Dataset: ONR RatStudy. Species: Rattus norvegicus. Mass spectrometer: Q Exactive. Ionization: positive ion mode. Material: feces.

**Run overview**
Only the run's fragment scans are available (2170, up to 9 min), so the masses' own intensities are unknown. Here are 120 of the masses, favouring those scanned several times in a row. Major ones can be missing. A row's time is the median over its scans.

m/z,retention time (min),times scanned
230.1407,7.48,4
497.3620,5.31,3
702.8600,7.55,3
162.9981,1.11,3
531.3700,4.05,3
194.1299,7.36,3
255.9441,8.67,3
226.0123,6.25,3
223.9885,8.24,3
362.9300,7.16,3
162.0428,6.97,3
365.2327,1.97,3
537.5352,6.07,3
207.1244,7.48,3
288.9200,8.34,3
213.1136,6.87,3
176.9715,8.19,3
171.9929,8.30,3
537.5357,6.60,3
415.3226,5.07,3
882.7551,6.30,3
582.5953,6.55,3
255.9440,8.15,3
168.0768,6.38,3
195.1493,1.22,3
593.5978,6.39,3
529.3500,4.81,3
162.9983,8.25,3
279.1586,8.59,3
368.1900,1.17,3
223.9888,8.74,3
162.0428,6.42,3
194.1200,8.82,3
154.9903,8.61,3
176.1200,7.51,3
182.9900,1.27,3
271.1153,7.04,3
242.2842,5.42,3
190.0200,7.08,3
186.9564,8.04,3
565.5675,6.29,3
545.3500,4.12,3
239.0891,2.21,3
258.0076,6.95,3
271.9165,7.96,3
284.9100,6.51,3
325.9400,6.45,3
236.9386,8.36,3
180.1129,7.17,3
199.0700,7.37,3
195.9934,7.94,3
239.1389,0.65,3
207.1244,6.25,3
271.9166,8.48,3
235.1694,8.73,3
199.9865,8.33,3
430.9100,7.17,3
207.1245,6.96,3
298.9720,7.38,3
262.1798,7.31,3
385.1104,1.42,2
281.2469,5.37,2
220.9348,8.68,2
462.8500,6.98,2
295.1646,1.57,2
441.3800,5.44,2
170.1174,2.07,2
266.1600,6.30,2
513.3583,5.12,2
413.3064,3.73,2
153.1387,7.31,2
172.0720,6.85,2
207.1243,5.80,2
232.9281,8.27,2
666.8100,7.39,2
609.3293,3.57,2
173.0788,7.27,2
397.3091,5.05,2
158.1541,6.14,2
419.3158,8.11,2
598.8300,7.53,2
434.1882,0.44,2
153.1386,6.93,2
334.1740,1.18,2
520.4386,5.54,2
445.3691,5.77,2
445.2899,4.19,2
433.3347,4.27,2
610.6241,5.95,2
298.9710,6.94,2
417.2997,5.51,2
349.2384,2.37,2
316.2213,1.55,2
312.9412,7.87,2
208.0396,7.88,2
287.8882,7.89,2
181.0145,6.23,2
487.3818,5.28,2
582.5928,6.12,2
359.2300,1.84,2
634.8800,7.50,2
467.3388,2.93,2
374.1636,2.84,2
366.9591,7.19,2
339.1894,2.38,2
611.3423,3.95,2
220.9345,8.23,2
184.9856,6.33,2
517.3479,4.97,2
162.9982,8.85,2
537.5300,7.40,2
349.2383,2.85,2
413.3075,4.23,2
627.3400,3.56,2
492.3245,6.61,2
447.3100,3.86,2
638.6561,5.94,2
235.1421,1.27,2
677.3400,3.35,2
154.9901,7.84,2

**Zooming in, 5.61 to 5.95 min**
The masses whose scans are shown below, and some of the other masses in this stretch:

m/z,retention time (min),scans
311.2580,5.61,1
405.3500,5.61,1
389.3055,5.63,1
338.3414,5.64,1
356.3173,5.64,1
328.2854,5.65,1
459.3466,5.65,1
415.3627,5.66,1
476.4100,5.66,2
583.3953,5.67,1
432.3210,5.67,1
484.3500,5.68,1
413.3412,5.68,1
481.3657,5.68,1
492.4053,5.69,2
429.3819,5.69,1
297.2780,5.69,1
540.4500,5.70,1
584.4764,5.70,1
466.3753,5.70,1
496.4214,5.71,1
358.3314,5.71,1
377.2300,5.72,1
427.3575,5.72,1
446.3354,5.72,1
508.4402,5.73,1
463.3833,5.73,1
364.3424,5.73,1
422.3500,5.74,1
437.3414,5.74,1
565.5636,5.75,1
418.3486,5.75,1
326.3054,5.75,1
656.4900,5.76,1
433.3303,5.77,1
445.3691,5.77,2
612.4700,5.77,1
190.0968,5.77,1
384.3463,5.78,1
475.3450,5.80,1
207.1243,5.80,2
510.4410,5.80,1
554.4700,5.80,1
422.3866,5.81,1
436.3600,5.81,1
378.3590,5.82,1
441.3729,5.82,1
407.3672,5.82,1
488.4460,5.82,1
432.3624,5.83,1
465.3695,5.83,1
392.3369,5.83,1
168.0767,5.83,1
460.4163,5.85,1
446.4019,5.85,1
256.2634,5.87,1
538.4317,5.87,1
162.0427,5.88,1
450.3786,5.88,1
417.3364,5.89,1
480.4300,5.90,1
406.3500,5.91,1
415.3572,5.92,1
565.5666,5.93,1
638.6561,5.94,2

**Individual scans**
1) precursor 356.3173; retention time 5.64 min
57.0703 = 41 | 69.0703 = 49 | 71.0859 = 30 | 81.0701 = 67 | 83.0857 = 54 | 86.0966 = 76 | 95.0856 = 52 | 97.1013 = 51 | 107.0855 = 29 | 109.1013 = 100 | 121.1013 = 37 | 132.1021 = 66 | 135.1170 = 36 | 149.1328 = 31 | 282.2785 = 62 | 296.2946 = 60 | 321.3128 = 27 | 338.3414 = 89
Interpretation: C21H42NO3+; most likely C21H41NO3 as [M+H]+. No structure assigned. Estimated probability 0.94.
Fragment ions:
57.0703: C4H9+
69.0703: C5H9+
71.0859: C5H11+
81.0701: C6H9+
83.0857: C6H11+
86.0966: C5H12N+
95.0856: C7H11+
97.1013: C7H13+
107.0855: C8H11+
109.1013: C8H13+
121.1013: C9H13+
132.1021: C6H14NO2+
135.1170: C10H15+
149.1328: C11H17+
282.2785: C18H36NO+
296.2946: C19H38NO+

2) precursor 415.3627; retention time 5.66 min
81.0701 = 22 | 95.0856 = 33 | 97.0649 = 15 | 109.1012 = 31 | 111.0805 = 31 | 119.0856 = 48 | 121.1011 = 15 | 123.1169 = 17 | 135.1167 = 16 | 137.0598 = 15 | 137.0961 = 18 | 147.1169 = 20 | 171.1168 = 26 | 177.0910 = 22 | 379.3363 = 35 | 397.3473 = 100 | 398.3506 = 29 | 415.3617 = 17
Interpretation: Fragments with one fitting formula: 171.1168 C13H15+, 147.1169 C11H15+, 135.1167 C10H15+, 123.1169 C9H15+, 121.1011 C9H13+, 119.0856 C9H11+, 109.1012 C8H13+, 95.0856 C7H11+, 81.0701 C6H9+. No confident formula. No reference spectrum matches.

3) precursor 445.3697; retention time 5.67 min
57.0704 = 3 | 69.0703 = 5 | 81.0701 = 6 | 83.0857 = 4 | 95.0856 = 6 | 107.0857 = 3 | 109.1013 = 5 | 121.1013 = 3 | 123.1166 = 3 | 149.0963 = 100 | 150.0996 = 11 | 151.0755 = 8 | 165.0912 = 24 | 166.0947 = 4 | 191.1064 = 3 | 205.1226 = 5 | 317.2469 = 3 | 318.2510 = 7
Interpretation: C29H49O3+; most likely C29H48O3 as [M+H]+. No structure assigned. Estimated probability 0.77. Likely class: Prenol lipids.
Fragment ions:
69.0703: C5H9+
81.0701: C6H9+
95.0856: C7H11+
109.1013: C8H13+
149.0963: C10H13O+
151.0755: C9H11O2+
165.0912: C10H13O2+
205.1226: C13H17O2+
Candidates for C29H48O3 [M+H]+, with the chance of each:
Cc1c(C)c2c(c(C)c1O)CC(=O)C(C)(CCCC(C)CCCC(C)CCCC(C)C)O2, p=6%
Cc1c(C)c2c(c(C)c1O)CCC(C)(CCCC(C)CCCC(C)CCCC(C)C=O)O2 (in silico), p=3%
Cc1c(C)c2c(c(C)c1O)CCC(C)(C(=O)CCC(C)CCCC(C)CCCC(C)C)O2 (in silico), p=3%
not listed, p=88%

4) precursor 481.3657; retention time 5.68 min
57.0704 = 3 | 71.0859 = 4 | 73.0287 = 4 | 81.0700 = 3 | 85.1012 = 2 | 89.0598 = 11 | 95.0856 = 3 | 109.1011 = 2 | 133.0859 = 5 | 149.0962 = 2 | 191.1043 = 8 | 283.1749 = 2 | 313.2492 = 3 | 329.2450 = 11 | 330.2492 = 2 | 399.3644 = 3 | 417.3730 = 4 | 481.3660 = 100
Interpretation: C30H50NaO3+; most likely C30H50O3 as [M+Na]+. No structure assigned. Estimated probability 0.75.
Fragment ions:
57.0704: C4H9+
71.0859: C5H11+
73.0287: C3H5O2+
81.0700: C6H9+
85.1012: C6H13+
95.0856: C7H11+
109.1011: C8H13+
149.0962: C10H13O+
191.1043: C10H16NaO2+
313.2492: C20H34NaO+
329.2450: C20H34NaO2+
399.3644: C28H47O+
481.3660: precursor

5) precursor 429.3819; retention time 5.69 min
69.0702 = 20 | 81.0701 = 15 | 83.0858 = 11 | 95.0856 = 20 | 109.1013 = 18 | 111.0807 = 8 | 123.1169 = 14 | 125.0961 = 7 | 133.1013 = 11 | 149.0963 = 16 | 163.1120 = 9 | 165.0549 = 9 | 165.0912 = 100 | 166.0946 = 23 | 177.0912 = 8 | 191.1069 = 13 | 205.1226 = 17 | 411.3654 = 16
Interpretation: Fragments with one fitting formula: 133.1013 C10H13+, 123.1169 C9H15+, 109.1013 C8H13+, 95.0856 C7H11+, 83.0858 C6H11+, 81.0701 C6H9+, 69.0702 C5H9+. No confident formula. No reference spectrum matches.

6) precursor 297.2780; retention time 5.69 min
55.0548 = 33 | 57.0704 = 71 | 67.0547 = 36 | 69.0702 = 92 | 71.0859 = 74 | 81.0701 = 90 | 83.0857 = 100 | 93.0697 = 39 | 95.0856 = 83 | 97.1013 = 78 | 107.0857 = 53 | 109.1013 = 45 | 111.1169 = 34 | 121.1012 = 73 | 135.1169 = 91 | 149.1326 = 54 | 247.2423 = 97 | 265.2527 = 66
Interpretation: Tentatively the lipid FA 18:1 methyl ester (C19H36O2, [M+H]+). Estimated probability 0.65.
Fragment ions:
55.0548: C4H7+
57.0704: C4H9+
67.0547: C5H7+
69.0702: C5H9+
71.0859: C5H11+
81.0701: C6H9+
83.0857: C6H11+
93.0697: C7H9+
95.0856: C7H11+
97.1013: C7H13+
107.0857: C8H11+
109.1013: C8H13+
111.1169: C8H15+
121.1012: C9H13+
135.1169: C10H15+
149.1326: C11H17+
247.2423: C18H31+
265.2527: C18H33O+

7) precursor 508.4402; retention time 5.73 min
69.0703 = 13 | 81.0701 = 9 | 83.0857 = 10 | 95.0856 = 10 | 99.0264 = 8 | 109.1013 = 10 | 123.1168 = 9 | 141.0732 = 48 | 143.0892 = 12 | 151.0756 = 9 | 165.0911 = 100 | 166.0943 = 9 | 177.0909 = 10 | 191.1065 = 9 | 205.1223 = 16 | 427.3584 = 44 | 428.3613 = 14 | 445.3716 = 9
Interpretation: Fragments with one fitting formula: 123.1168 C9H15+, 109.1013 C8H13+, 95.0856 C7H11+, 83.0857 C6H11+, 81.0701 C6H9+, 69.0703 C5H9+. No confident formula. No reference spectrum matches.

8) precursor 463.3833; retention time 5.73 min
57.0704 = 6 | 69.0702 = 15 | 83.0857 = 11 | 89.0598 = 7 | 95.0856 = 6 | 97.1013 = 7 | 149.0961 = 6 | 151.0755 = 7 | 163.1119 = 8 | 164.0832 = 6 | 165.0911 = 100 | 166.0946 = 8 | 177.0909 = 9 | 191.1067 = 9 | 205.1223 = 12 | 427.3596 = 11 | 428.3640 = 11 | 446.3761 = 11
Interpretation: Fragments with one fitting formula: 97.1013 C7H13+, 95.0856 C7H11+, 89.0598 C4H9O2+, 83.0857 C6H11+, 69.0702 C5H9+, 57.0704 C4H9+. No confident formula. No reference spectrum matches.

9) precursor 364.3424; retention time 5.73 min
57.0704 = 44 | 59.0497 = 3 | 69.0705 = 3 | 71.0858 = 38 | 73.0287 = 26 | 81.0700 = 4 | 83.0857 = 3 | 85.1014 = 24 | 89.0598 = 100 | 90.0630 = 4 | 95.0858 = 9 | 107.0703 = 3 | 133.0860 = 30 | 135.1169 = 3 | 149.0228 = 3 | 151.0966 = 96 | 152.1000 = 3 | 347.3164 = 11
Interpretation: Tentatively 2-[2-(2-tetradecoxyethoxy)ethoxy]ethanol, CCCCCCCCCCCCCCOCCOCCOCCO or a related isomer (C20H42O4, [M+NH4]+). Estimated probability 0.63. Likely class: Organooxygen compounds.
Fragment ions:
57.0704: C4H9+
71.0858: C5H11+
73.0287: C3H5O2+
85.1014: C6H13+
95.0858: C7H11+
151.0966: C6H15O4+
347.3164: C20H43O4+

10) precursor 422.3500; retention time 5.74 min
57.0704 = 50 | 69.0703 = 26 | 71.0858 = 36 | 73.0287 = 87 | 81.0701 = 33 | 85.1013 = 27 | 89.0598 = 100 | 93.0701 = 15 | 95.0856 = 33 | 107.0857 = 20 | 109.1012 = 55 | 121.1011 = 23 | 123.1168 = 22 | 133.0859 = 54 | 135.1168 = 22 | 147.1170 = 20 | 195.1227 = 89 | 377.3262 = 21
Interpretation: C22H48NO6+; most likely C22H44O6 as [M+NH4]+. No structure assigned. Estimated probability 0.85.
Fragment ions:
57.0704: C4H9+
69.0703: C5H9+
71.0858: C5H11+
73.0287: C3H5O2+
81.0701: C6H9+
85.1013: C6H13+
93.0701: C7H9+
95.0856: C7H11+
107.0857: C8H11+
109.1012: C8H13+
121.1011: C9H13+
123.1168: C9H15+
135.1168: C10H15+
147.1170: C11H15+
195.1227: C8H19O5+
377.3262: C21H45O5+
Candidates for C22H44O6 [M+NH4]+, with the chance of each:
CCCCCCCCCCCCCOCCOCCOCCOCCOC=O (in silico), p=20%
not listed, p=80%

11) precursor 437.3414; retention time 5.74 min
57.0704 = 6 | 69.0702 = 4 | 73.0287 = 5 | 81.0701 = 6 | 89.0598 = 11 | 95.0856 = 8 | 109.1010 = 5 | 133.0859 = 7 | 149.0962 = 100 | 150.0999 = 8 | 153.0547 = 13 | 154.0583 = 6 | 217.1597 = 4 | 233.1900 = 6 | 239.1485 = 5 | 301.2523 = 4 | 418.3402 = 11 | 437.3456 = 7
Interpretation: Tentative composition C30H45O2+. Estimated probability 0.70.
Fragment ions:
57.0704: C4H9+
69.0702: C5H9+
73.0287: C3H5O2+
81.0701: C6H9+
95.0856: C7H11+
109.1010: C8H13+
149.0962: C10H13O+
217.1597: C15H21O+
233.1900: C16H25O+
301.2523: C21H33O+
437.3456: precursor

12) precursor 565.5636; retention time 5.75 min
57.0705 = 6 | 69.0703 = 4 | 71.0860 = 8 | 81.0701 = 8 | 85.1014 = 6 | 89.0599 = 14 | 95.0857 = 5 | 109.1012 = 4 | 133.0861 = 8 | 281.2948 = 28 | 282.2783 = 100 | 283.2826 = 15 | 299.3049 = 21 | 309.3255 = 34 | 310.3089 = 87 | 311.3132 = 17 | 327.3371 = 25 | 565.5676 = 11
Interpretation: Likely N-[2-(hexadecanoylamino)ethyl]octadecanamide, CCCCCCCCCCCCCCCCCC(=O)NCCNC(=O)CCCCCCCCCCCCCCC or a close isomer (C36H72N2O2, [M+H]+). Estimated probability 0.72.
Fragment ions:
57.0705: C4H9+
69.0703: C5H9+
71.0860: C5H11+
81.0701: C6H9+
85.1014: C6H13+
95.0857: C7H11+
109.1012: C8H13+
281.2948: C18H37N2+
282.2783: C18H36NO+
299.3049: C18H39N2O+
309.3255: C20H41N2+
310.3089: C20H40NO+
327.3371: C20H43N2O+
565.5676: precursor

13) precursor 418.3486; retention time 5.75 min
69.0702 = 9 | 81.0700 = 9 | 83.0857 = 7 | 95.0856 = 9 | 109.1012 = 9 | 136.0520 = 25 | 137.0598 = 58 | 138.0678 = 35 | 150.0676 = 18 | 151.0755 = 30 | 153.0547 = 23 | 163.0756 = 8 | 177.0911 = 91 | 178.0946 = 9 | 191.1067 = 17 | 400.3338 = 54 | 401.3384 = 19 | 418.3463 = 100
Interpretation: Fragments with one fitting formula: 109.1012 C8H13+, 95.0856 C7H11+, 83.0857 C6H11+, 81.0700 C6H9+, 69.0702 C5H9+. No confident formula. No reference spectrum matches.

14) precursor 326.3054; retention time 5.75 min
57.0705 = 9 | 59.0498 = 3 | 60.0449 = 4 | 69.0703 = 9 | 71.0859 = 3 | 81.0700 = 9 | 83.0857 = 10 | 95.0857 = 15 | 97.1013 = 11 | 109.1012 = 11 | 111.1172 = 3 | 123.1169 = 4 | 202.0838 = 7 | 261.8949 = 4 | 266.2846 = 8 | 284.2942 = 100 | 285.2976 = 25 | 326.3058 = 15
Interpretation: The ion is C20H40NO2+. Estimated probability 1.00.
Fragment ions:
57.0705: C4H9+
69.0703: C5H9+
81.0700: C6H9+
83.0857: C6H11+
95.0857: C7H11+
97.1013: C7H13+
109.1012: C8H13+
266.2846: C18H36N+
284.2942: C18H38NO+
326.3058: precursor

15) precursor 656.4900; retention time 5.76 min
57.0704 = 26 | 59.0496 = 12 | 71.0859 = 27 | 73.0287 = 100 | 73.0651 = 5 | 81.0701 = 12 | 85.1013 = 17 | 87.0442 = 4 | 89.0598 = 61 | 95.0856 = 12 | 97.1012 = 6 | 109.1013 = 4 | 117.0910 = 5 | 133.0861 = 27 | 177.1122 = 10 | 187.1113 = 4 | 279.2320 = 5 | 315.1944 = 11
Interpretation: C33H70NO11+; most likely C33H66O11 as [M+NH4]+. No structure assigned. A better scan would help confirm this. Estimated probability 0.81.
Fragment ions:
57.0704: C4H9+
59.0496: C3H7O+
71.0859: C5H11+
73.0287: C3H5O2+
73.0651: C4H9O+
81.0701: C6H9+
85.1013: C6H13+
87.0442: C4H7O2+
89.0598: C4H9O2+
95.0856: C7H11+
97.1012: C7H13+
117.0910: C6H13O2+
133.0861: C6H13O3+
177.1122: C8H17O4+
187.1113: C13H15O+
279.2320: C18H31O2+
315.1944: C20H27O3+
Candidates for C33H66O11 [M+NH4]+, with the chance of each:
CCCCCCCCCCCCCOCCOCCOCCOCCOCCOCCOCCOCCOCCC(=O)OC, p=4%
CCCCCCCCCCCCCOCCOCCOCCOCCOCCOCCOCCOCCOCCOC(C)=O, p=4%
CCCCCCCCCCOCCOCCOCCOCCOCCOCCOCCOCCOCCC(=O)OC(C)(C)C, p=3%
not listed, p=89%

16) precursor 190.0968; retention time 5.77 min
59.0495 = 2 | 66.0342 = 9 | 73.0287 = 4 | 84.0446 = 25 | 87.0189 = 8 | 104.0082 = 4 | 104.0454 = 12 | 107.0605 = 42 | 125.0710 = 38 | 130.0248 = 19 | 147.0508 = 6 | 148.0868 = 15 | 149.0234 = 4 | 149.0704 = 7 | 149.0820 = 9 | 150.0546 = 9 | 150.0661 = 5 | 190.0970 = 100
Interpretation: C10H12N3O+; most likely C10H11N3O as [M+H]+. No structure assigned. A better scan would help confirm this. Estimated probability 0.81.
Fragment ions:
59.0495: C3H7O+
66.0342: C4H4N+
84.0446: C4H6NO+
107.0605: C6H7N2+
125.0710: C6H9N2O+
148.0868: C8H10N3+
149.0704: C8H9N2O+
150.0661: C7H8N3O+
190.0970: precursor
Candidates for C10H11N3O [M+H]+, with the chance of each:
Cc1cc(C)n2c(=O)cc(C)nc2n1 (in silico), p=18%
not listed, p=82%

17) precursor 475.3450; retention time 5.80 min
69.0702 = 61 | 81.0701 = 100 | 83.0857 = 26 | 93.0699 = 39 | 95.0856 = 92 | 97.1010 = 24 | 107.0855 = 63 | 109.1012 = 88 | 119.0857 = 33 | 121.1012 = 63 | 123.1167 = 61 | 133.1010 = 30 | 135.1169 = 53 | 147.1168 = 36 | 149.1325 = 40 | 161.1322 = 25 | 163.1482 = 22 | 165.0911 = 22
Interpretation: Tentative composition C29H47O5+. Estimated probability 0.76.
Fragment ions:
69.0702: C5H9+
81.0701: C6H9+
83.0857: C6H11+
93.0699: C7H9+
95.0856: C7H11+
97.1010: C7H13+
107.0855: C8H11+
109.1012: C8H13+
119.0857: C9H11+
121.1012: C9H13+
123.1167: C9H15+
133.1010: C10H13+
135.1169: C10H15+
147.1168: C11H15+
149.1325: C11H17+
161.1322: C12H17+
163.1482: C12H19+
165.0911: C10H13O2+

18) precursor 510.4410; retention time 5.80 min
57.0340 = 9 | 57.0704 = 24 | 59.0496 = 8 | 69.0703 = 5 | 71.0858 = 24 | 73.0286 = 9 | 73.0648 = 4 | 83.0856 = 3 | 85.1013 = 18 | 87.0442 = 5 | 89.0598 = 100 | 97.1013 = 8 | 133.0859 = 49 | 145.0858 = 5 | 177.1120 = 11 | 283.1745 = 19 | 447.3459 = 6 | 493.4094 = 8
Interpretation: Tentatively CCCCCCCCCCCCCCCOCCOCCOCCOCCOCCOCCO or a related isomer (C27H56O7, [M+NH4]+). Estimated probability 0.63.
Fragment ions:
57.0340: C3H5O+
57.0704: C4H9+
59.0496: C3H7O+
69.0703: C5H9+
71.0858: C5H11+
73.0286: C3H5O2+
73.0648: C4H9O+
85.1013: C6H13+
87.0442: C4H7O2+
97.1013: C7H13+
145.0858: C7H13O3+
283.1745: C12H27O7+
493.4094: C27H57O7+

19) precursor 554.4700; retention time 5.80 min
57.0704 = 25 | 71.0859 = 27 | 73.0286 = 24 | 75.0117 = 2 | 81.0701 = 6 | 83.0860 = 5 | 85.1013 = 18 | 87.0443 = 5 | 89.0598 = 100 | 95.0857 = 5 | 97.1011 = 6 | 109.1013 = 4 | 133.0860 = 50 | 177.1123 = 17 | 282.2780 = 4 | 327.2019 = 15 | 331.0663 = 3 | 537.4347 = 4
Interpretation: Fragments with one fitting formula: 97.1011 C7H13+, 89.0598 C4H9O2+, 87.0443 C4H7O2+, 85.1013 C6H13+, 81.0701 C6H9+, 73.0286 C3H5O2+, 71.0859 C5H11+, 57.0704 C4H9+. No confident formula. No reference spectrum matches.

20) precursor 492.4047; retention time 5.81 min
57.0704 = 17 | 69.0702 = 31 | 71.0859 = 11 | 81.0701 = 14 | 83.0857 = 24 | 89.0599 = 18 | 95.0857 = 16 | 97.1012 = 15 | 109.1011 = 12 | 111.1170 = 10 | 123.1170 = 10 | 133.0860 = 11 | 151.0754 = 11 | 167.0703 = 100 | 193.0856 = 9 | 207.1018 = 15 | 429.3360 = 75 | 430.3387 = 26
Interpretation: C30H54NO4+; most likely C30H50O4 as [M+NH4]+. No structure assigned. Estimated probability 0.74.
Fragment ions:
57.0704: C4H9+
69.0702: C5H9+
71.0859: C5H11+
81.0701: C6H9+
83.0857: C6H11+
95.0857: C7H11+
97.1012: C7H13+
109.1011: C8H13+
111.1170: C8H15+
123.1170: C9H15+
151.0754: C9H11O2+
167.0703: C9H11O3+
193.0856: C11H13O3+
207.1018: C12H15O3+
429.3360: C28H45O3+

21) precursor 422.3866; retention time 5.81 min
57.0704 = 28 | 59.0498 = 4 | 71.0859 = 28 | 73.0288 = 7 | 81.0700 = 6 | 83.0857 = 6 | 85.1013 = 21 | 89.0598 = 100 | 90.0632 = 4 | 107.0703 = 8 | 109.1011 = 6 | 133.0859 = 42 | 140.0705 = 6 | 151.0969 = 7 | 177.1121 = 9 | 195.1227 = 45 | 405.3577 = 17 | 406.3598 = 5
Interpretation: Tentative composition C23H52NO5+. A better scan would help confirm this. Estimated probability 0.71.
Fragment ions:
57.0704: C4H9+
59.0498: C3H7O+
71.0859: C5H11+
73.0288: C3H5O2+
81.0700: C6H9+
83.0857: C6H11+
85.1013: C6H13+
107.0703: C4H11O3+
109.1011: C8H13+
151.0969: C6H15O4+
195.1227: C8H19O5+
405.3577: C23H49O5+
Candidates for C23H48O5 [M+NH4]+, with the chance of each:
2-[2-[2-(2-pentadecoxyethoxy)ethoxy]ethoxy]ethanol, CCCCCCCCCCCCCCCOCCOCCOCCOCCO, p=30%
not listed, p=70%

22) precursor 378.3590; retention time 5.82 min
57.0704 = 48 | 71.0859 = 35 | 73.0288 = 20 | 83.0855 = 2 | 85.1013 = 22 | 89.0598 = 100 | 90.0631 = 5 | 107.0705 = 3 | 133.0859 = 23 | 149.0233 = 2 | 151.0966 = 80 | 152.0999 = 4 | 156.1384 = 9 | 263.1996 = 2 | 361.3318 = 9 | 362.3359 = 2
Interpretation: Tentatively 2-[2-(2-pentadecoxyethoxy)ethoxy]ethanol, CCCCCCCCCCCCCCCOCCOCCOCCO or a related isomer (C21H44O4, [M+NH4]+). Estimated probability 0.70.
Fragment ions:
57.0704: C4H9+
71.0859: C5H11+
73.0288: C3H5O2+
85.1013: C6H13+
151.0966: C6H15O4+
156.1384: C9H18NO+
361.3318: C21H45O4+

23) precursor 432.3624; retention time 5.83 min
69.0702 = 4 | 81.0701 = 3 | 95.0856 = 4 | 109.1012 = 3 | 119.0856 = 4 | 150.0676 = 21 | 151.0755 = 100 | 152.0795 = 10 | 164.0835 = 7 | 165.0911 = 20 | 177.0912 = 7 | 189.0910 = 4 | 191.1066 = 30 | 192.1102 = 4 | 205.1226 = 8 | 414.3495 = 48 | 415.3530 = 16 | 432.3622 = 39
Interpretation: Formula candidates: C24H51NO3P+ 0.48. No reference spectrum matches.

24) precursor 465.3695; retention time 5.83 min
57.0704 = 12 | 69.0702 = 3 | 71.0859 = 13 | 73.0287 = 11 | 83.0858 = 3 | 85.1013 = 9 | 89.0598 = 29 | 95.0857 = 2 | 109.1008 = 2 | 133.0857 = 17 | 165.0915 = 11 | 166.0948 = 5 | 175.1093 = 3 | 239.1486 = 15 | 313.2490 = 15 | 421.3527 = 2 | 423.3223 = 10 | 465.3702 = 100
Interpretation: Tentative composition C30H50NaO2+. This ion alone may not settle the call. Estimated probability 0.73.
Fragment ions:
57.0704: C4H9+
69.0702: C5H9+
71.0859: C5H11+
73.0287: C3H5O2+
83.0858: C6H11+
85.1013: C6H13+
95.0857: C7H11+
109.1008: C8H13+
165.0915: C10H13O2+
175.1093: C10H16NaO+
313.2490: C20H34NaO+
423.3223: C27H44NaO2+
465.3702: precursor

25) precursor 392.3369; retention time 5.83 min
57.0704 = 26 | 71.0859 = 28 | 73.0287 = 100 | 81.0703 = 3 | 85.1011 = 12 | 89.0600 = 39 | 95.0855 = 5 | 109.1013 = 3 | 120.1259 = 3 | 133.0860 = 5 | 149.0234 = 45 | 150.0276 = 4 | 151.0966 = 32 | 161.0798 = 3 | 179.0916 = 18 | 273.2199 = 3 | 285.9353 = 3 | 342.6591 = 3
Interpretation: C21H46NO5+; most likely C21H42O5 as [M+NH4]+. No structure assigned. Estimated probability 0.78.
Fragment ions:
57.0704: C4H9+
71.0859: C5H11+
73.0287: C3H5O2+
85.1011: C6H13+
95.0855: C7H11+
151.0966: C6H15O4+
179.0916: C7H15O5+
Candidates for C21H42O5 [M+NH4]+, with the chance of each:
CCCCCCCCCCCCCCOCCOCCOCCOC=O (in silico), p=19%
not listed, p=81%

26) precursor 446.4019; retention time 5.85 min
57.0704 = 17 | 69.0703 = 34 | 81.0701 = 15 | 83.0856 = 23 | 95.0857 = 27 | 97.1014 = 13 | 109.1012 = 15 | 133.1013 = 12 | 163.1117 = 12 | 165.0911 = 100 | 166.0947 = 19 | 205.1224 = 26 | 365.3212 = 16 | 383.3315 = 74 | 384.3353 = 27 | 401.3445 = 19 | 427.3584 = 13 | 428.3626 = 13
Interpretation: Neutral losses: C2H7N to 401.3445. Fragments with one fitting formula: 133.1013 C10H13+, 109.1012 C8H13+, 97.1014 C7H13+, 95.0857 C7H11+, 83.0856 C6H11+, 81.0701 C6H9+, 69.0703 C5H9+, 57.0704 C4H9+. Formula candidates: C29H52NO2+ 0.28. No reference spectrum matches.

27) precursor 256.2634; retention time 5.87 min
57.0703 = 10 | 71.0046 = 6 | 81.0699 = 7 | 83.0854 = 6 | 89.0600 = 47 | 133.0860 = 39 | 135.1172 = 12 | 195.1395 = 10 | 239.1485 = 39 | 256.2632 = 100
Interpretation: Tentative composition C16H34NO+. A better scan would help confirm this. Some main peaks are unassigned, so the spectrum may be mixed.

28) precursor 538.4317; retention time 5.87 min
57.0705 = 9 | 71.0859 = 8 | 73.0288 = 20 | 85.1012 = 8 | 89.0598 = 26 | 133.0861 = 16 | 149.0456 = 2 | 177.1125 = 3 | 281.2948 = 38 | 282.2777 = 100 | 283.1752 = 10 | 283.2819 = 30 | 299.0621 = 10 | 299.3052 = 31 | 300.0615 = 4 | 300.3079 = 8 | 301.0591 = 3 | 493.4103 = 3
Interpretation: Tentative composition C28H60NO8+. Estimated probability 0.61.
Fragment ions:
57.0705: C4H9+
71.0859: C5H11+
73.0288: C3H5O2+
85.1012: C6H13+
282.2777: C18H36NO+
283.1752: C12H27O7+

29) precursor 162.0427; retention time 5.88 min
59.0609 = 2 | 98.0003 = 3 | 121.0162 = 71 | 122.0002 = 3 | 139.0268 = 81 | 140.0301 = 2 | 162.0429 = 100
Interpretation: Reads as calcium adduct ion (CaC2H10N4O2+). Estimated probability 0.67.

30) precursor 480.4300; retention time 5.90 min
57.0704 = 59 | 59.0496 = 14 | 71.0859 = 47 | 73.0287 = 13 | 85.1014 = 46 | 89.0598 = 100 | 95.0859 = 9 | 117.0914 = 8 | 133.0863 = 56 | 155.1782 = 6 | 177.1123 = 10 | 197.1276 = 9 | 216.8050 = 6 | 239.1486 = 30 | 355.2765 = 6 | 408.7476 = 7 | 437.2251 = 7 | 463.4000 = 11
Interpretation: C26H58NO6+; most likely C26H54O6 as [M+NH4]+. No structure assigned. Estimated probability 0.95.
Fragment ions:
57.0704: C4H9+
59.0496: C3H7O+
71.0859: C5H11+
73.0287: C3H5O2+
85.1014: C6H13+
95.0859: C7H11+
117.0914: C6H13O2+
239.1486: C10H23O6+
463.4000: C26H55O6+
Candidates for C26H54O6 [M+NH4]+, with the chance of each:
2-[2-[2-[2-(2-hexadecoxyethoxy)ethoxy]ethoxy]ethoxy]ethanol, CCCCCCCCCCCCCCCCOCCOCCOCCOCCOCCO, p=48%
not listed, p=52%

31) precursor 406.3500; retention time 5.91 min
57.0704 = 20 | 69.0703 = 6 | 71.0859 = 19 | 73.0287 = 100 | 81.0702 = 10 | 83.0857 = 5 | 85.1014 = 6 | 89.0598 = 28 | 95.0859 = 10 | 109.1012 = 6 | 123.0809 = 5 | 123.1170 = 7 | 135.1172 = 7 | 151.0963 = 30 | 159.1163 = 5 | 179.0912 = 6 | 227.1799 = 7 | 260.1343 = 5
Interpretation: Tentative composition C22H48NO5+. A better scan would help confirm this. Estimated probability 0.75.
Fragment ions:
57.0704: C4H9+
69.0703: C5H9+
71.0859: C5H11+
73.0287: C3H5O2+
81.0702: C6H9+
83.0857: C6H11+
85.1014: C6H13+
95.0859: C7H11+
109.1012: C8H13+
123.0809: C8H11O+
123.1170: C9H15+
135.1172: C10H15+
151.0963: C6H15O4+
159.1163: C12H15+
179.0912: C7H15O5+
Candidates for C22H44O5 [M+NH4]+, with the chance of each:
CCCCCCCCCCCCCCCOCCOCCOCCOC=O (in silico), p=10%
not listed, p=90%

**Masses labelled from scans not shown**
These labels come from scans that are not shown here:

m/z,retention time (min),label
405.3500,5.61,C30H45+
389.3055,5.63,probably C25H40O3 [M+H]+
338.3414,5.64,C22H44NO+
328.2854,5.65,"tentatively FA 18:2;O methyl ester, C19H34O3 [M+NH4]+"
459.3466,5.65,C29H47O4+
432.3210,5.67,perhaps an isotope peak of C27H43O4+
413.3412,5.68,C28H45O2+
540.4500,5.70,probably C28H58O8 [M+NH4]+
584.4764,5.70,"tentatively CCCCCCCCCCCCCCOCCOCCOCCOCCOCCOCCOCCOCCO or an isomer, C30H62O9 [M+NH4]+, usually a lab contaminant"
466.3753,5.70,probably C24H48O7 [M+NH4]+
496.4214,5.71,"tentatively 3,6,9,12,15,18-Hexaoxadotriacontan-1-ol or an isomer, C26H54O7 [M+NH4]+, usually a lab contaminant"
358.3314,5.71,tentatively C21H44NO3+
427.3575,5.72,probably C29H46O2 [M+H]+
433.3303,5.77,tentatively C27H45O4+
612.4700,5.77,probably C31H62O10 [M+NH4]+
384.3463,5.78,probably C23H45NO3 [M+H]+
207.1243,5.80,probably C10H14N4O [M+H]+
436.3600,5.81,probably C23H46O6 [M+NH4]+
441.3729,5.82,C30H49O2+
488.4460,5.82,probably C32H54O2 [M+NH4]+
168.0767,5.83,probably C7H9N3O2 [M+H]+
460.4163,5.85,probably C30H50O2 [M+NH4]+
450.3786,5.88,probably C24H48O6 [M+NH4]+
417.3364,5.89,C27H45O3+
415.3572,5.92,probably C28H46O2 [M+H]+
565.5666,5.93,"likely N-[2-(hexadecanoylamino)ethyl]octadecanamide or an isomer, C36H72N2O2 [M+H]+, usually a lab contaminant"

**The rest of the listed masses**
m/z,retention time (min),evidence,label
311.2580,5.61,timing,probably [M+H]+ of the molecule that gives 328.2854 (tentatively FA 18:2;O methyl ester)
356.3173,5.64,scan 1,probably C21H41NO3 [M+H]+
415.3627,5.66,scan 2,not assigned
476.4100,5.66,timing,probably [M+NH4]+ of the molecule that gives 481.3657 (C30H50O3)
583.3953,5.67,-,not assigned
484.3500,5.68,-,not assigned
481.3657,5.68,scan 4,probably C30H50O3 [M+Na]+
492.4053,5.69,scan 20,probably C30H50O4 [M+NH4]+
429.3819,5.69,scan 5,not assigned
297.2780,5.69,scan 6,"tentatively FA 18:1 methyl ester, C19H36O2 [M+H]+"
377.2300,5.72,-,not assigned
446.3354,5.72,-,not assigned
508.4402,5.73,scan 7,not assigned
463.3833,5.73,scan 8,not assigned
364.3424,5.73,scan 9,"tentatively 2-[2-(2-tetradecoxyethoxy)ethoxy]ethanol or an isomer, C20H42O4 [M+NH4]+, usually a lab contaminant"
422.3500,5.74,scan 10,probably C22H44O6 [M+NH4]+
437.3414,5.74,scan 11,tentatively C30H45O2+
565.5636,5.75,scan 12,"likely N-[2-(hexadecanoylamino)ethyl]octadecanamide or an isomer, C36H72N2O2 [M+H]+, usually a lab contaminant"
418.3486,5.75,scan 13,not assigned
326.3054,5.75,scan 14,C20H40NO2+
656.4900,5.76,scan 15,probably C33H66O11 [M+NH4]+
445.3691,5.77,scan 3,probably C29H48O3 [M+H]+
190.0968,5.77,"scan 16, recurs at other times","probably C10H11N3O [M+H]+ (perhaps background, or a peak's tail)"
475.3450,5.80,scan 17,tentatively C29H47O5+
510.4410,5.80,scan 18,"tentatively CCCCCCCCCCCCCCCOCCOCCOCCOCCOCCOCCO or an isomer, C27H56O7 [M+NH4]+, usually a lab contaminant"
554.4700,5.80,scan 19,not assigned
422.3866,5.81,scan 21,tentatively C23H52NO5+
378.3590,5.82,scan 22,"tentatively 2-[2-(2-pentadecoxyethoxy)ethoxy]ethanol or an isomer, C21H44O4 [M+NH4]+, usually a lab contaminant"
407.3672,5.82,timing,probably [M+H-2H2O]+ of the molecule that gives 460.4163 (C30H50O2)
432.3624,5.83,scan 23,not assigned
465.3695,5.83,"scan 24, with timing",probably [M+Na]+ of the molecule that gives 460.4163 (C30H50O2)
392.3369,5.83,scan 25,probably C21H42O5 [M+NH4]+
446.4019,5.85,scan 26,not assigned
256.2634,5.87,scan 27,tentatively C16H34NO+ (the spectrum may be mixed)
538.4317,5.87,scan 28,tentatively C28H60NO8+
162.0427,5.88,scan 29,probably a calcium adduct ion
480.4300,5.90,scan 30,probably C26H54O6 [M+NH4]+
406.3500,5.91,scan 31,tentatively C22H48NO5+
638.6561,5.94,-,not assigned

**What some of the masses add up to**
- At 5.65 min, 2 masses probably come from one molecule, tentatively FA 18:2;O methyl ester (C19H34O3): 328.2854 [M+NH4]+ and 311.2580 [M+H]+.
- At 5.68 min, 2 masses probably come from one molecule, C30H50O3: 481.3657 [M+Na]+ and 476.4100 [M+NH4]+.
- At 5.85 min, 3 masses probably come from one molecule, C30H50O2: 460.4163 [M+NH4]+, 465.3695 [M+Na]+ and 407.3672 [M+H-2H2O]+.